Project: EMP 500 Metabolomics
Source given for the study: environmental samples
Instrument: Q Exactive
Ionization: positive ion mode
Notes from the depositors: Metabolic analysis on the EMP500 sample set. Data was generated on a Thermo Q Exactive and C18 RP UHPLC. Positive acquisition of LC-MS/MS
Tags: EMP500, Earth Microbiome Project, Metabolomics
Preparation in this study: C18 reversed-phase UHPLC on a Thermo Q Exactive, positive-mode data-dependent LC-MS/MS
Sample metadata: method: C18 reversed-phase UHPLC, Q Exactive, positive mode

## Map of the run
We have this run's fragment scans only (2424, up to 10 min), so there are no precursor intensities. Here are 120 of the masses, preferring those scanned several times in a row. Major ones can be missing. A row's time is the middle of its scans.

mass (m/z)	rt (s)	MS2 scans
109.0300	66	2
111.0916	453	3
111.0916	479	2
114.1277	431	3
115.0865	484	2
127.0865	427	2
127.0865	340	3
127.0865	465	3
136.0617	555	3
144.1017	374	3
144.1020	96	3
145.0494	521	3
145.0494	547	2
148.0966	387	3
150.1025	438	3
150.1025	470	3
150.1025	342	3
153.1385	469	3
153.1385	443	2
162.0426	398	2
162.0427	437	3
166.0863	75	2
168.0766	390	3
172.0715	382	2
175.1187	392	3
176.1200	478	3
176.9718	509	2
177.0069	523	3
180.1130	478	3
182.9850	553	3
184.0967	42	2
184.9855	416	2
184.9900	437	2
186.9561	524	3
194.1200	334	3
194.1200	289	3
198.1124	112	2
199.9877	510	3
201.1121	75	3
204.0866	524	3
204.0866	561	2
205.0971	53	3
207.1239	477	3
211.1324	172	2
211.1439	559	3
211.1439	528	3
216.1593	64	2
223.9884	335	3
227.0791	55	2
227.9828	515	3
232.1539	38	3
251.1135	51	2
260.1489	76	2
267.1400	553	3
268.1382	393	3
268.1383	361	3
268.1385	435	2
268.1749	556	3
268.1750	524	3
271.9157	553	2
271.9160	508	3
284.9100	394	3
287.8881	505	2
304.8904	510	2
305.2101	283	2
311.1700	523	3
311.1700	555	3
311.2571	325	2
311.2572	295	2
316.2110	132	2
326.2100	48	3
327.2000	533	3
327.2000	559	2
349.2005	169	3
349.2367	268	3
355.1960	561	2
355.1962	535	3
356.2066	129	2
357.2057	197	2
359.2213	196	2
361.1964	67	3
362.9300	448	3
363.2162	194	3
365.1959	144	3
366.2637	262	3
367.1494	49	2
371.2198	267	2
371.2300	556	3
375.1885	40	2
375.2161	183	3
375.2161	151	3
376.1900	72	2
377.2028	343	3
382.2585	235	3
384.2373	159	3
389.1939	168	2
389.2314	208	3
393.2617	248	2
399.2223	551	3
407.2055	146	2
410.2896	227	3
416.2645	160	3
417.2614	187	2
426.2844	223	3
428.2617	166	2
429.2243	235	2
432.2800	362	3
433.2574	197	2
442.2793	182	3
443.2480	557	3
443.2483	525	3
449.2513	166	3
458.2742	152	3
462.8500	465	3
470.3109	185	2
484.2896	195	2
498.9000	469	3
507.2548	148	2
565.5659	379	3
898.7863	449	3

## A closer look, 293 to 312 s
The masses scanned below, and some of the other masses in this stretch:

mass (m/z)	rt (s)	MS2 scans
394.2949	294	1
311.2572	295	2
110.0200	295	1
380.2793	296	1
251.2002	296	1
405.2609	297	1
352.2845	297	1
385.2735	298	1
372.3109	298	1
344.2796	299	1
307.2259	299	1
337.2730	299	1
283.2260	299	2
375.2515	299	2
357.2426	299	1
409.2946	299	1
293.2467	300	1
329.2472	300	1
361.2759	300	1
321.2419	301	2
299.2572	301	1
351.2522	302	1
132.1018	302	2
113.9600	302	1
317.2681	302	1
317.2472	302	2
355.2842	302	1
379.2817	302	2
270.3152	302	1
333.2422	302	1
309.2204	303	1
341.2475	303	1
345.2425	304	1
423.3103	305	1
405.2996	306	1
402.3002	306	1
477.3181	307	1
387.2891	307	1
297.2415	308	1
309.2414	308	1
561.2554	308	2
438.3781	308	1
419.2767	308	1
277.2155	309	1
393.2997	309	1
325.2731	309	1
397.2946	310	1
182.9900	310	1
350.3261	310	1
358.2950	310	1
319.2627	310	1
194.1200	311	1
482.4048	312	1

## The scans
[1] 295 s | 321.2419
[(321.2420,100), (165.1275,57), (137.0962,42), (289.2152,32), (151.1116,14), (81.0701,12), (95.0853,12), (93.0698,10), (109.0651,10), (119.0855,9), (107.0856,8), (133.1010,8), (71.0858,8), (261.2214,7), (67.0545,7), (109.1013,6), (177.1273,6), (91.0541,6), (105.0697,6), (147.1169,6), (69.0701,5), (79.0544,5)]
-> Ion formula C20H33O3+; adduct and structure open.
Assigned peaks: 67.0545 = C5H7+ | 69.0701 = C5H9+ | 71.0858 = C5H11+ | 79.0544 = C6H7+ | 81.0701 = C6H9+ | 91.0541 = C7H7+ | 93.0698 = C7H9+ | 95.0853 = C7H11+ | 105.0697 = C8H9+ | 107.0856 = C8H11+ | 109.0651 = C7H9O+ | 109.1013 = C8H13+ | 119.0855 = C9H11+ | 133.1010 = C10H13+ (loss of C10H20O3) | 137.0962 = C9H13O+ (loss of C11H20O2) | 147.1169 = C11H15+ (loss of C9H18O3) | 151.1116 = C10H15O+ (loss of C10H18O2) | 165.1275 = C11H17O+ (loss of C9H16O2) | 177.1273 = C12H17O+ (loss of C8H16O2) | 261.2214 = C18H29O+ (loss of C2H4O2) | 289.2152 = C19H29O2+ (loss of CH4O) | 321.2420 = precursor

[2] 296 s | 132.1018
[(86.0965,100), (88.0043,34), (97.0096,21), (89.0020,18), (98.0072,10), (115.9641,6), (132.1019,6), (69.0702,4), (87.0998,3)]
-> Likely formula C6H13NO2 ([M+H]+, ion C6H14NO2+). Class: Carboxylic acids and derivatives.
Assigned peaks: 69.0702 = C5H9+ (loss of CH5NO2) | 86.0965 = C5H12N+ (loss of CH2O2) | 132.1019 = precursor
Chance of each structure for C6H13NO2 [M+H]+: Leucine, CC(C)CC(N)C(=O)O 13% | Isoleucine, CCC(C)C(N)C(=O)O 6% | Norleucine, CCCCC(N)C(=O)O 4% | other 77%

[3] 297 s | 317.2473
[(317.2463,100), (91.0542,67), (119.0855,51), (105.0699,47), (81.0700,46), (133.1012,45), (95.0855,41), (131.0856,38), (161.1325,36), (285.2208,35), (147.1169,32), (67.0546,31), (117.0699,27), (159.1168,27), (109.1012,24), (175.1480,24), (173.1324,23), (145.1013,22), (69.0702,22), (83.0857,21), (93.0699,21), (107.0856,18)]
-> Ion formula C21H33O2+; adduct and structure open.
Assigned peaks: 67.0546 = C5H7+ | 69.0702 = C5H9+ | 81.0700 = C6H9+ | 83.0857 = C6H11+ | 91.0542 = C7H7+ | 93.0699 = C7H9+ | 95.0855 = C7H11+ | 105.0699 = C8H9+ | 107.0856 = C8H11+ | 109.1012 = C8H13+ | 117.0699 = C9H9+ | 119.0855 = C9H11+ (loss of C12H22O2) | 131.0856 = C10H11+ (loss of C11H22O2) | 133.1012 = C10H13+ (loss of C11H20O2) | 145.1013 = C11H13+ (loss of C10H20O2) | 147.1169 = C11H15+ (loss of C10H18O2) | 159.1168 = C12H15+ (loss of C9H18O2) | 161.1325 = C12H17+ (loss of C9H16O2) | 173.1324 = C13H17+ (loss of C8H16O2) | 175.1480 = C13H19+ (loss of C8H14O2) | 285.2208 = C20H29O+ (loss of CH4O) | 317.2463 = precursor

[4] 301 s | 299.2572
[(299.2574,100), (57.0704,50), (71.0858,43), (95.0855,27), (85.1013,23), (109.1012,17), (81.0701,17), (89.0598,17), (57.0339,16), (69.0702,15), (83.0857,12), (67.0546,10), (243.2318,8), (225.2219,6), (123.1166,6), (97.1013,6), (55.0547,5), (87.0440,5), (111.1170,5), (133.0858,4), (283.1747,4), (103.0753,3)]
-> Ion formula C18H35O3+; adduct and structure open. Class: Glycerolipids.
Assigned peaks: 55.0547 = C4H7+ | 57.0339 = C3H5O+ | 57.0704 = C4H9+ | 67.0546 = C5H7+ | 69.0702 = C5H9+ | 71.0858 = C5H11+ | 81.0701 = C6H9+ | 83.0857 = C6H11+ | 85.1013 = C6H13+ | 87.0440 = C4H7O2+ | 95.0855 = C7H11+ | 97.1013 = C7H13+ | 103.0753 = C5H11O2+ (loss of C13H24O) | 109.1012 = C8H13+ (loss of C10H22O3) | 111.1170 = C8H15+ (loss of C10H20O3) | 123.1166 = C9H15+ (loss of C9H20O3) | 225.2219 = C15H29O+ (loss of C3H6O2) | 243.2318 = C15H31O2+ (loss of C3H4O) | 299.2574 = precursor

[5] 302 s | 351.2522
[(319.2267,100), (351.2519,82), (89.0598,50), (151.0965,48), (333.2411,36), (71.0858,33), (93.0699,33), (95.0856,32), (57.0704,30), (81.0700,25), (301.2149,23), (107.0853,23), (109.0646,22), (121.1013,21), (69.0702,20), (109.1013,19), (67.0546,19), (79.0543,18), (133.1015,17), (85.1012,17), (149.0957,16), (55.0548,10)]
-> Ion formula C21H35O4+; adduct and structure open.
Assigned peaks: 55.0548 = C4H7+ | 57.0704 = C4H9+ | 67.0546 = C5H7+ | 69.0702 = C5H9+ | 71.0858 = C5H11+ | 79.0543 = C6H7+ | 81.0700 = C6H9+ | 85.1012 = C6H13+ | 93.0699 = C7H9+ | 95.0856 = C7H11+ | 107.0853 = C8H11+ | 109.0646 = C7H9O+ | 109.1013 = C8H13+ | 121.1013 = C9H13+ | 133.1015 = C10H13+ | 149.0957 = C10H13O+ | 151.0965 = C6H15O4+ | 301.2149 = C20H29O2+ | 319.2267 = C20H31O3+ (loss of CH4O) | 333.2411 = C21H33O3+ (loss of H2O) | 351.2519 = precursor

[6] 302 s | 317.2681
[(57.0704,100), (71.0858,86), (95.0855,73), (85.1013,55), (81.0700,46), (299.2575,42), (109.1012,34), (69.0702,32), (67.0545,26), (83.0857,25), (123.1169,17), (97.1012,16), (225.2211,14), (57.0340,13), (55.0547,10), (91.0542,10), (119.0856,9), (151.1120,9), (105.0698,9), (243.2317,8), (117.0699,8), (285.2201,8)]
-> [M+H]+ of MG 15:0, C18H36O4.
Assigned peaks: 55.0547 = C4H7+ | 57.0340 = C3H5O+ | 57.0704 = C4H9+ | 67.0545 = C5H7+ | 69.0702 = C5H9+ | 71.0858 = C5H11+ | 81.0700 = C6H9+ | 83.0857 = C6H11+ | 85.1013 = C6H13+ | 91.0542 = C7H7+ | 95.0855 = C7H11+ | 97.1012 = C7H13+ | 105.0698 = C8H9+ | 109.1012 = C8H13+ | 117.0699 = C9H9+ | 119.0856 = C9H11+ | 123.1169 = C9H15+ | 151.1120 = C10H15O+ | 225.2211 = C15H29O+ (loss of C3H8O3) | 243.2317 = C15H31O2+ (loss of C3H6O2) | 299.2575 = C18H35O3+ (loss of H2O)

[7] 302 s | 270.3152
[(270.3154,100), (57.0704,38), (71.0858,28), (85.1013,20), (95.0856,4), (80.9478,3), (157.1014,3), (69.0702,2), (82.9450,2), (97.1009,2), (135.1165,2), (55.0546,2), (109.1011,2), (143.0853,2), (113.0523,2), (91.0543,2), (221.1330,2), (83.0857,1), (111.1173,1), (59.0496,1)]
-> Ion formula C18H40N+; adduct and structure open. Class: Organonitrogen compounds.
Assigned peaks: 55.0546 = C4H7+ | 57.0704 = C4H9+ | 69.0702 = C5H9+ | 71.0858 = C5H11+ (loss of C13H29N) | 85.1013 = C6H13+ (loss of C12H27N) | 97.1009 = C7H13+ | 270.3154 = precursor

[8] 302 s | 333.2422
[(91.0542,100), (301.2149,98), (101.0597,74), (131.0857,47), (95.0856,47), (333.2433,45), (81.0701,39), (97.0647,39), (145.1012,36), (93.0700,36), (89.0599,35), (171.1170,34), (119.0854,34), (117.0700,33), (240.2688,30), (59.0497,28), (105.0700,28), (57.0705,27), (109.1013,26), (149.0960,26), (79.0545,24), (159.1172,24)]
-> Ion formula C21H33O3+; adduct and structure open.
Assigned peaks: 57.0705 = C4H9+ | 59.0497 = C3H7O+ | 79.0545 = C6H7+ | 81.0701 = C6H9+ | 91.0542 = C7H7+ | 93.0700 = C7H9+ | 95.0856 = C7H11+ | 97.0647 = C6H9O+ | 101.0597 = C5H9O2+ | 105.0700 = C8H9+ | 109.1013 = C8H13+ | 117.0700 = C9H9+ | 119.0854 = C9H11+ | 131.0857 = C10H11+ | 145.1012 = C11H13+ (loss of C10H20O3) | 149.0960 = C10H13O+ (loss of C11H20O2) | 159.1172 = C12H15+ (loss of C9H18O3) | 171.1170 = C13H15+ (loss of C8H18O3) | 301.2149 = C20H29O2+ (loss of CH4O) | 333.2433 = precursor

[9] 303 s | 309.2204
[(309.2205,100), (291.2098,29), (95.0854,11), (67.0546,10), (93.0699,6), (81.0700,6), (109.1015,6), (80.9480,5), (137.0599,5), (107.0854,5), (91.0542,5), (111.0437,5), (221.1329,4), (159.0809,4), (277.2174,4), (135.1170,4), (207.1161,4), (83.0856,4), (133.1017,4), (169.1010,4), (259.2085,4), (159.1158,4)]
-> Best ion formula, uncertain: C22H29O+.
Assigned peaks: 67.0546 = C5H7+ | 81.0700 = C6H9+ | 83.0856 = C6H11+ | 91.0542 = C7H7+ | 93.0699 = C7H9+ | 95.0854 = C7H11+ | 107.0854 = C8H11+ | 109.1015 = C8H13+ | 133.1017 = C10H13+ (loss of C12H16O) | 135.1170 = C10H15+ (loss of C12H14O) | 159.0809 = C11H11O+ (loss of C11H18) | 159.1158 = C12H15+ (loss of C10H14O) | 169.1010 = C13H13+ (loss of C9H16O) | 207.1161 = C16H15+ (loss of C6H14O) | 221.1329 = C17H17+ (loss of C5H12O) | 291.2098 = C22H27+ (loss of H2O) | 309.2205 = precursor

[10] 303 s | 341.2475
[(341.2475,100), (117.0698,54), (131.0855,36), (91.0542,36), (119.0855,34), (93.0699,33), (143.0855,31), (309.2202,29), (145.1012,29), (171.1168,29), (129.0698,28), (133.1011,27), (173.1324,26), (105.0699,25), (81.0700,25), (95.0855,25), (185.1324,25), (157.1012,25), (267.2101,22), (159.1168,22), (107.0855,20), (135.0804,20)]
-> Ion formula C23H33O2+; adduct and structure open.
Assigned peaks: 81.0700 = C6H9+ | 91.0542 = C7H7+ | 93.0699 = C7H9+ | 95.0855 = C7H11+ | 105.0699 = C8H9+ | 107.0855 = C8H11+ | 117.0698 = C9H9+ | 119.0855 = C9H11+ | 129.0698 = C10H9+ | 131.0855 = C10H11+ | 133.1011 = C10H13+ | 135.0804 = C9H11O+ | 143.0855 = C11H11+ (loss of C12H22O2) | 145.1012 = C11H13+ (loss of C12H20O2) | 157.1012 = C12H13+ (loss of C11H20O2) | 159.1168 = C12H15+ (loss of C11H18O2) | 171.1168 = C13H15+ (loss of C10H18O2) | 173.1324 = C13H17+ (loss of C10H16O2) | 185.1324 = C14H17+ (loss of C9H16O2) | 267.2101 = C20H27+ (loss of C3H6O2) | 309.2202 = C22H29O+ (loss of CH4O) | 341.2475 = precursor

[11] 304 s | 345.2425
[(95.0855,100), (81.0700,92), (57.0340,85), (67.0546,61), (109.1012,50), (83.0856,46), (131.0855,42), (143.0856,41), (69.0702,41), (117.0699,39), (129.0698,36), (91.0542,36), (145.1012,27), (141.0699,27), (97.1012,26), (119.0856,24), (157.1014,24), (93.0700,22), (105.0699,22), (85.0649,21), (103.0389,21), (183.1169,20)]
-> Ion formula C22H33O3+; adduct and structure open.
Assigned peaks: 57.0340 = C3H5O+ | 67.0546 = C5H7+ | 69.0702 = C5H9+ | 81.0700 = C6H9+ | 83.0856 = C6H11+ | 85.0649 = C5H9O+ | 91.0542 = C7H7+ | 93.0700 = C7H9+ | 95.0855 = C7H11+ | 97.1012 = C7H13+ | 103.0389 = C4H7O3+ | 105.0699 = C8H9+ | 109.1012 = C8H13+ | 117.0699 = C9H9+ | 119.0856 = C9H11+ | 129.0698 = C10H9+ | 131.0855 = C10H11+ | 141.0699 = C11H9+ | 143.0856 = C11H11+ | 145.1012 = C11H13+ | 157.1014 = C12H13+ (loss of C10H20O3) | 183.1169 = C14H15+ (loss of C8H18O3)

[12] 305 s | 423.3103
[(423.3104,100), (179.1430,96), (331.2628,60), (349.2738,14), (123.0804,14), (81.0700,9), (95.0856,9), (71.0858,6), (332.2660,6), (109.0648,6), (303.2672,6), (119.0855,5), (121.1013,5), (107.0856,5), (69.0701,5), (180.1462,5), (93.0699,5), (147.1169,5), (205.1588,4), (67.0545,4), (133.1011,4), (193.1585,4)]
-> Ion formula C25H43O5+; adduct and structure open.
Assigned peaks: 67.0545 = C5H7+ | 69.0701 = C5H9+ | 71.0858 = C5H11+ | 81.0700 = C6H9+ | 93.0699 = C7H9+ | 95.0856 = C7H11+ | 107.0856 = C8H11+ | 109.0648 = C7H9O+ | 119.0855 = C9H11+ | 121.1013 = C9H13+ | 123.0804 = C8H11O+ | 133.1011 = C10H13+ | 147.1169 = C11H15+ | 179.1430 = C12H19O+ | 193.1585 = C13H21O+ | 205.1588 = C14H21O+ | 303.2672 = C21H35O+ (loss of C4H8O4) | 331.2628 = C22H35O2+ (loss of C3H8O3) | 349.2738 = C22H37O3+ (loss of C3H6O2) | 423.3104 = precursor

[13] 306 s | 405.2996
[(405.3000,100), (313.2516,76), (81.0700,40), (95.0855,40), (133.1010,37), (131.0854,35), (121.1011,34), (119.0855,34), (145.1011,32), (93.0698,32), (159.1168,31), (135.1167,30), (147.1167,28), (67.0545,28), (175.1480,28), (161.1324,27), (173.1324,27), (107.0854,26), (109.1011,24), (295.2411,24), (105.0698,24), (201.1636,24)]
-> Ion formula C25H41O4+; adduct and structure open. Class: Glycerolipids.
Assigned peaks: 67.0545 = C5H7+ | 81.0700 = C6H9+ | 93.0698 = C7H9+ | 95.0855 = C7H11+ | 105.0698 = C8H9+ | 107.0854 = C8H11+ | 109.1011 = C8H13+ | 119.0855 = C9H11+ | 121.1011 = C9H13+ | 131.0854 = C10H11+ | 133.1010 = C10H13+ | 135.1167 = C10H15+ | 145.1011 = C11H13+ | 147.1167 = C11H15+ | 159.1168 = C12H15+ | 161.1324 = C12H17+ | 173.1324 = C13H17+ | 175.1480 = C13H19+ | 201.1636 = C15H21+ | 295.2411 = C22H31+ | 313.2516 = C22H33O+ (loss of C3H8O3) | 405.3000 = precursor

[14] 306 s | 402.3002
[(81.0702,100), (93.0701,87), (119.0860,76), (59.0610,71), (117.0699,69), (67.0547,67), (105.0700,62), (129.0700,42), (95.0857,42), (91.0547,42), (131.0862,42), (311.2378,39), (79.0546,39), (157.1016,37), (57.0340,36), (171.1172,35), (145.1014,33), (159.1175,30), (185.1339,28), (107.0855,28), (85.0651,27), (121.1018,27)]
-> Likely formula C25H36O3 ([M+NH4]+, ion C25H40NO3+).
Assigned peaks: 57.0340 = C3H5O+ | 67.0547 = C5H7+ | 79.0546 = C6H7+ | 81.0702 = C6H9+ | 85.0651 = C5H9O+ | 91.0547 = C7H7+ | 93.0701 = C7H9+ | 95.0857 = C7H11+ | 105.0700 = C8H9+ | 107.0855 = C8H11+ | 117.0699 = C9H9+ | 119.0860 = C9H11+ | 121.1018 = C9H13+ | 129.0700 = C10H9+ | 131.0862 = C10H11+ | 145.1014 = C11H13+ | 157.1016 = C12H13+ | 159.1175 = C12H15+ | 171.1172 = C13H15+ | 311.2378 = C22H31O+ (loss of C3H9NO2)

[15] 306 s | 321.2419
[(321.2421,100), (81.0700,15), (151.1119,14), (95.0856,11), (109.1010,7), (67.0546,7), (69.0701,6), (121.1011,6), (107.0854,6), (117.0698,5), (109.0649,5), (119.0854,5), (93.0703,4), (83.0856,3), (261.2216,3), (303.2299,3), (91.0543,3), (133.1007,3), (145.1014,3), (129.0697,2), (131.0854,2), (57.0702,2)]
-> Ion formula C20H33O3+; adduct and structure open.
Assigned peaks: 57.0702 = C4H9+ | 67.0546 = C5H7+ | 69.0701 = C5H9+ | 81.0700 = C6H9+ | 83.0856 = C6H11+ | 91.0543 = C7H7+ | 93.0703 = C7H9+ | 95.0856 = C7H11+ | 107.0854 = C8H11+ | 109.0649 = C7H9O+ | 109.1010 = C8H13+ | 117.0698 = C9H9+ | 119.0854 = C9H11+ | 121.1011 = C9H13+ | 129.0697 = C10H9+ | 131.0854 = C10H11+ (loss of C10H22O3) | 133.1007 = C10H13+ (loss of C10H20O3) | 145.1014 = C11H13+ (loss of C9H20O3) | 151.1119 = C10H15O+ (loss of C10H18O2) | 261.2216 = C18H29O+ (loss of C2H4O2) | 321.2421 = precursor

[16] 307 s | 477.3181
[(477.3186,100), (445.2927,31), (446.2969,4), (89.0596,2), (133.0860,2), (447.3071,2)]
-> Likely formula C26H46O6 ([M+Na]+, ion C26H46NaO6+).
Assigned peaks: 445.2927 = C25H42NaO5+ (loss of CH4O) | 447.3071 = C25H44NaO5+ (loss of CH2O) | 477.3186 = precursor
Chance of each structure for C26H46O6 [M+Na]+: COC(=O)CC1C=CC(CCCCCCCCCCCCCCCCC(C)=O)(OC)OO1 (in silico) 10% | COC(=O)CC1OC(C(C)CC=CC(C)CC2(C)OC2C(C)C(OC)C(C)O)CCC1C 6% | other 84%

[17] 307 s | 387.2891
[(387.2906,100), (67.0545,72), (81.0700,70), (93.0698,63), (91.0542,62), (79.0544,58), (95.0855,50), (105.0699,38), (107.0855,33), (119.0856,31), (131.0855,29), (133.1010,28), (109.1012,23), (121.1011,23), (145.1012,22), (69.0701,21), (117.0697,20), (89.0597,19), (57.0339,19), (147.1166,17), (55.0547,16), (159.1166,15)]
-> Ion formula C25H39O3+; adduct and structure open.
Assigned peaks: 55.0547 = C4H7+ | 57.0339 = C3H5O+ | 67.0545 = C5H7+ | 69.0701 = C5H9+ | 79.0544 = C6H7+ | 81.0700 = C6H9+ | 91.0542 = C7H7+ | 93.0698 = C7H9+ | 95.0855 = C7H11+ | 105.0699 = C8H9+ | 107.0855 = C8H11+ | 109.1012 = C8H13+ | 117.0697 = C9H9+ | 119.0856 = C9H11+ | 121.1011 = C9H13+ | 131.0855 = C10H11+ | 133.1010 = C10H13+ | 145.1012 = C11H13+ | 147.1166 = C11H15+ | 159.1166 = C12H15+ | 387.2906 = precursor

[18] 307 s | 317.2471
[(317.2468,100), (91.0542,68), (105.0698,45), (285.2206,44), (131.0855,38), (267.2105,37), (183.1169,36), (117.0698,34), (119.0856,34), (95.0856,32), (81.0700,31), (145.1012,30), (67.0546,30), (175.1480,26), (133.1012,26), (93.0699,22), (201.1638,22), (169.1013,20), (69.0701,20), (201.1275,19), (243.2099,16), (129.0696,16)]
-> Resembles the [M+H-H2O]+ spectrum of FA 20:4;O (m/z 303.2319); the precursor differs by +CH2. Ion formula C21H33O2+. Probably one more CH2 (methylated form or homolog); the site is not known. The scaffold is a hypothesis.
Assigned peaks: 67.0546 = C5H7+ | 69.0701 = C5H9+ | 81.0700 = C6H9+ | 91.0542 = C7H7+ | 93.0699 = C7H9+ | 95.0856 = C7H11+ | 105.0698 = C8H9+ | 117.0698 = C9H9+ | 119.0856 = C9H11+ (loss of C12H22O2) | 129.0696 = C10H9+ (loss of C11H24O2) | 131.0855 = C10H11+ (loss of C11H22O2) | 133.1012 = C10H13+ (loss of C11H20O2) | 145.1012 = C11H13+ (loss of C10H20O2) | 169.1013 = C13H13+ | 175.1480 = C13H19+ (loss of C8H14O2) | 201.1275 = C14H17O+ (loss of C7H16O) | 201.1638 = C15H21+ (loss of C6H12O2) | 243.2099 = C18H27+ (loss of C3H6O2) | 267.2105 = C20H27+ | 285.2206 = C20H29O+ (loss of CH4O) | 317.2468 = precursor

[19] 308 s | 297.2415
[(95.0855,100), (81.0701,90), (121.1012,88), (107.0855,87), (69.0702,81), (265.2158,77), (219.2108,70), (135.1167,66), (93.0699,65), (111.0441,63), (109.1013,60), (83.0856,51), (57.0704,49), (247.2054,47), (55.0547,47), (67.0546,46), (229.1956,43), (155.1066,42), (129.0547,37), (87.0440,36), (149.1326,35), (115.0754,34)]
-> Ion formula C18H33O3+; adduct and structure open.
Assigned peaks: 55.0547 = C4H7+ | 57.0704 = C4H9+ | 67.0546 = C5H7+ | 69.0702 = C5H9+ | 81.0701 = C6H9+ | 83.0856 = C6H11+ | 87.0440 = C4H7O2+ | 93.0699 = C7H9+ | 95.0855 = C7H11+ | 107.0855 = C8H11+ (loss of C10H22O3) | 109.1013 = C8H13+ (loss of C10H20O3) | 111.0441 = C6H7O2+ (loss of C12H26O) | 115.0754 = C6H11O2+ (loss of C12H22O) | 121.1012 = C9H13+ (loss of C9H20O3) | 129.0547 = C6H9O3+ (loss of C12H24) | 135.1167 = C10H15+ (loss of C8H18O3) | 149.1326 = C11H17+ (loss of C7H16O3) | 155.1066 = C9H15O2+ (loss of C9H18O) | 219.2108 = C16H27+ (loss of C2H6O3) | 229.1956 = C17H25+ | 247.2054 = C17H27O+ | 265.2158 = C17H29O2+ (loss of CH4O)

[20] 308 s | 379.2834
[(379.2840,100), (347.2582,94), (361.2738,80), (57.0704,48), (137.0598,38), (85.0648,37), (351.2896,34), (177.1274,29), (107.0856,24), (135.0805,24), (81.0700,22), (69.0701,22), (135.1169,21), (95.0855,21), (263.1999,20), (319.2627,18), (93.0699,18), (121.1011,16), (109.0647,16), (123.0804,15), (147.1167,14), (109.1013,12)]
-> Ion formula C23H39O4+; adduct and structure open.
Assigned peaks: 57.0704 = C4H9+ | 69.0701 = C5H9+ | 81.0700 = C6H9+ | 85.0648 = C5H9O+ | 93.0699 = C7H9+ | 95.0855 = C7H11+ | 107.0856 = C8H11+ | 109.0647 = C7H9O+ | 109.1013 = C8H13+ | 121.1011 = C9H13+ | 123.0804 = C8H11O+ | 135.0805 = C9H11O+ | 135.1169 = C10H15+ | 137.0598 = C8H9O2+ | 147.1167 = C11H15+ | 177.1274 = C12H17O+ | 263.1999 = C17H27O2+ (loss of C6H12O2) | 319.2627 = C21H35O2+ (loss of C2H4O2) | 347.2582 = C22H35O3+ (loss of CH4O) | 351.2896 = C22H39O3+ (loss of CO) | 361.2738 = C23H37O3+ (loss of H2O) | 379.2840 = precursor

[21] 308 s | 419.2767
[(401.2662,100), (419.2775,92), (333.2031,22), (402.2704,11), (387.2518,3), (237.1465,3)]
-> Likely formula C23H40O5 ([M+Na]+, ion C23H40NaO5+). Class: Fatty Acyls.
Assigned peaks: 333.2031 = C18H30NaO4+ (loss of C5H10O) | 401.2662 = C23H38NaO4+ (loss of H2O) | 419.2775 = precursor

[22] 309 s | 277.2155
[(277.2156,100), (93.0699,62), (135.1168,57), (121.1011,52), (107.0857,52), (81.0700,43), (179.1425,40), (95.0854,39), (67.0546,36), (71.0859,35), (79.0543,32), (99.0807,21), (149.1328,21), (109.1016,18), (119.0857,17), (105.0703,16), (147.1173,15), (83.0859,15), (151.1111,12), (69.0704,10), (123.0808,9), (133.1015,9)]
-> Ion formula C18H29O2+; adduct and structure open. Possibly formed in the source.
Assigned peaks: 67.0546 = C5H7+ | 69.0704 = C5H9+ | 71.0859 = C5H11+ | 79.0543 = C6H7+ (loss of C12H22O2) | 81.0700 = C6H9+ (loss of C12H20O2) | 83.0859 = C6H11+ (loss of C12H18O2) | 93.0699 = C7H9+ (loss of C11H20O2) | 95.0854 = C7H11+ (loss of C11H18O2) | 99.0807 = C6H11O+ (loss of C12H18O) | 105.0703 = C8H9+ (loss of C10H20O2) | 107.0857 = C8H11+ (loss of C10H18O2) | 109.1016 = C8H13+ (loss of C10H16O2) | 119.0857 = C9H11+ (loss of C9H18O2) | 121.1011 = C9H13+ (loss of C9H16O2) | 123.0808 = C8H11O+ (loss of C10H18O) | 133.1015 = C10H13+ (loss of C8H16O2) | 135.1168 = C10H15+ (loss of C8H14O2) | 147.1173 = C11H15+ (loss of C7H14O2) | 149.1328 = C11H17+ (loss of C7H12O2) | 151.1111 = C10H15O+ (loss of C8H14O) | 179.1425 = C12H19O+ (loss of C6H10O) | 277.2156 = precursor

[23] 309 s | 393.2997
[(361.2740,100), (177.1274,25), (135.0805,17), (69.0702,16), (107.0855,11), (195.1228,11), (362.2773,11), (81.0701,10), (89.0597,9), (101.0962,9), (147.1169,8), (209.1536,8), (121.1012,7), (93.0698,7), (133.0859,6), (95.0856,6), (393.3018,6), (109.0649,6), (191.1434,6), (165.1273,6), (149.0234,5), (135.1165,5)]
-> Ion formula C24H41O4+; adduct and structure open.
Assigned peaks: 69.0702 = C5H9+ | 81.0701 = C6H9+ | 93.0698 = C7H9+ | 95.0856 = C7H11+ | 101.0962 = C6H13O+ | 107.0855 = C8H11+ | 109.0649 = C7H9O+ | 121.1012 = C9H13+ | 135.0805 = C9H11O+ | 135.1165 = C10H15+ | 147.1169 = C11H15+ | 149.0234 = C8H5O3+ | 165.1273 = C11H17O+ | 177.1274 = C12H17O+ | 191.1434 = C13H19O+ | 209.1536 = C13H21O2+ (loss of C11H20O2) | 361.2740 = C23H37O3+ (loss of CH4O) | 393.3018 = precursor

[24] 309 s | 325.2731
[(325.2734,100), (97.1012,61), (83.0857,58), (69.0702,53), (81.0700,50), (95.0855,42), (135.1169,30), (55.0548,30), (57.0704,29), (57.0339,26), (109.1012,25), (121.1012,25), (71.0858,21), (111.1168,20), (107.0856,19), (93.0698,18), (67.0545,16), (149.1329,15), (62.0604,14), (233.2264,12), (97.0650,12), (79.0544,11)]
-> Likely formula C20H38O4 ([M+H-H2O]+, ion C20H37O3+). Class: Glycerolipids.
Assigned peaks: 55.0548 = C4H7+ | 57.0339 = C3H5O+ | 57.0704 = C4H9+ | 67.0545 = C5H7+ | 69.0702 = C5H9+ | 71.0858 = C5H11+ | 79.0544 = C6H7+ | 81.0700 = C6H9+ | 83.0857 = C6H11+ | 93.0698 = C7H9+ | 95.0855 = C7H11+ | 97.0650 = C6H9O+ | 97.1012 = C7H13+ | 107.0856 = C8H11+ | 109.1012 = C8H13+ | 111.1168 = C8H15+ | 121.1012 = C9H13+ | 135.1169 = C10H15+ (loss of C10H22O3) | 149.1329 = C11H17+ (loss of C9H20O3) | 233.2264 = C17H29+ (loss of C3H8O3) | 325.2734 = precursor

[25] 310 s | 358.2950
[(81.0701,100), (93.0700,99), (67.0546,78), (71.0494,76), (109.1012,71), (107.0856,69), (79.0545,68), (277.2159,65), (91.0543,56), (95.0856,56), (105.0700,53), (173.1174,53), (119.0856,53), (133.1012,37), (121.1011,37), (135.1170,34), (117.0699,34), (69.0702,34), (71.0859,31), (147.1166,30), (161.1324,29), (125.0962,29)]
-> Ion formula C20H40NO4+; adduct and structure open.
Assigned peaks: 67.0546 = C5H7+ | 69.0702 = C5H9+ | 71.0494 = C4H7O+ | 71.0859 = C5H11+ | 79.0545 = C6H7+ | 81.0701 = C6H9+ | 91.0543 = C7H7+ | 93.0700 = C7H9+ | 95.0856 = C7H11+ | 105.0700 = C8H9+ | 107.0856 = C8H11+ | 109.1012 = C8H13+ | 117.0699 = C9H9+ | 119.0856 = C9H11+ | 121.1011 = C9H13+ | 125.0962 = C8H13O+ | 133.1012 = C10H13+ | 135.1170 = C10H15+ | 147.1166 = C11H15+ | 161.1324 = C12H17+ | 173.1174 = C9H17O3+ (loss of C11H23NO) | 277.2159 = C18H29O2+

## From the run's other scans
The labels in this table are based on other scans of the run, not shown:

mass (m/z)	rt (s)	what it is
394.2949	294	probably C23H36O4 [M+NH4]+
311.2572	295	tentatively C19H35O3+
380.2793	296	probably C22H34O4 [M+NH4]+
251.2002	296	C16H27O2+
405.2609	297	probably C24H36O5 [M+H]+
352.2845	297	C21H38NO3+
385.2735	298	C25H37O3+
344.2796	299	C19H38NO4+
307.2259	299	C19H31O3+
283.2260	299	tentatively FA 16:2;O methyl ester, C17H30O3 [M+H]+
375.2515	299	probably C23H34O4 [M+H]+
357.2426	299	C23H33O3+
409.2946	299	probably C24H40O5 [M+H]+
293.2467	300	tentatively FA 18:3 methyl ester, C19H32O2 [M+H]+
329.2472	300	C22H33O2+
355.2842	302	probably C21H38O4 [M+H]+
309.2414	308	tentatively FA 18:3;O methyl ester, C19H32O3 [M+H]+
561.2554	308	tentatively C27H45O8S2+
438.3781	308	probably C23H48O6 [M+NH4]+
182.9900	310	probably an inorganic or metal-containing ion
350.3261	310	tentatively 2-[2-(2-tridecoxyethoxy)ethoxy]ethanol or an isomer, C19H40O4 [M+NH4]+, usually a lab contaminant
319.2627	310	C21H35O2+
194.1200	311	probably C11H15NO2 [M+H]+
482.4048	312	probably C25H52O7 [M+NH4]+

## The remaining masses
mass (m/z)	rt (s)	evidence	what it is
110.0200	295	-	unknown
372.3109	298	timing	probably [M+NH4]+ of the molecule that gives 355.2842 (C21H38O4)
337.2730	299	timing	probably [M+H-H2O]+ of the molecule that gives 355.2842 (C21H38O4)
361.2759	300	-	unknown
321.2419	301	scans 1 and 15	C20H33O3+
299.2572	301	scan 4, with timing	probably [M+H-H2O]+ of the molecule that gives 317.2681 (MG 15:0)
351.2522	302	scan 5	C21H35O4+
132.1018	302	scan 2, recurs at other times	probably C6H13NO2 [M+H]+ (perhaps background, or a peak's tail)
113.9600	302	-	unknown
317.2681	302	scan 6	MG 15:0, C18H36O4 [M+H]+
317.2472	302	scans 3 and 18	C21H33O2+
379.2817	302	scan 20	C23H39O4+
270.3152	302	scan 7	C18H40N+
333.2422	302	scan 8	C21H33O3+
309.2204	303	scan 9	tentatively C22H29O+
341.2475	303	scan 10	C23H33O2+
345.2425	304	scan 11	C22H33O3+
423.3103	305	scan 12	C25H43O5+
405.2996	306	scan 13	C25H41O4+
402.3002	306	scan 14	probably C25H36O3 [M+NH4]+
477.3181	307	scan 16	probably C26H46O6 [M+Na]+
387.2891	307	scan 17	C25H39O3+
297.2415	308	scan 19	C18H33O3+
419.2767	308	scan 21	probably C23H40O5 [M+Na]+
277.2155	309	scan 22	C18H29O2+
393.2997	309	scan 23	C24H41O4+
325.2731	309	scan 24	probably C20H38O4 [M+H-H2O]+
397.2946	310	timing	probably [M+H]+ of the molecule that gives 419.2767 (C23H40O5)
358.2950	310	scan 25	C20H40NO4+

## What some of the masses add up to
- At 302 s, 2 masses probably come from one molecule, MG 15:0 (C18H36O4): 317.2681 [M+H]+ and 299.2572 [M+H-H2O]+.
- At 302 s, 3 masses probably come from one molecule, C21H38O4: 355.2842 [M+H]+, 372.3109 [M+NH4]+ and 337.2730 [M+H-H2O]+.
- At 308 s, 2 masses probably come from one molecule, C23H40O5: 419.2767 [M+Na]+ and 397.2946 [M+H]+.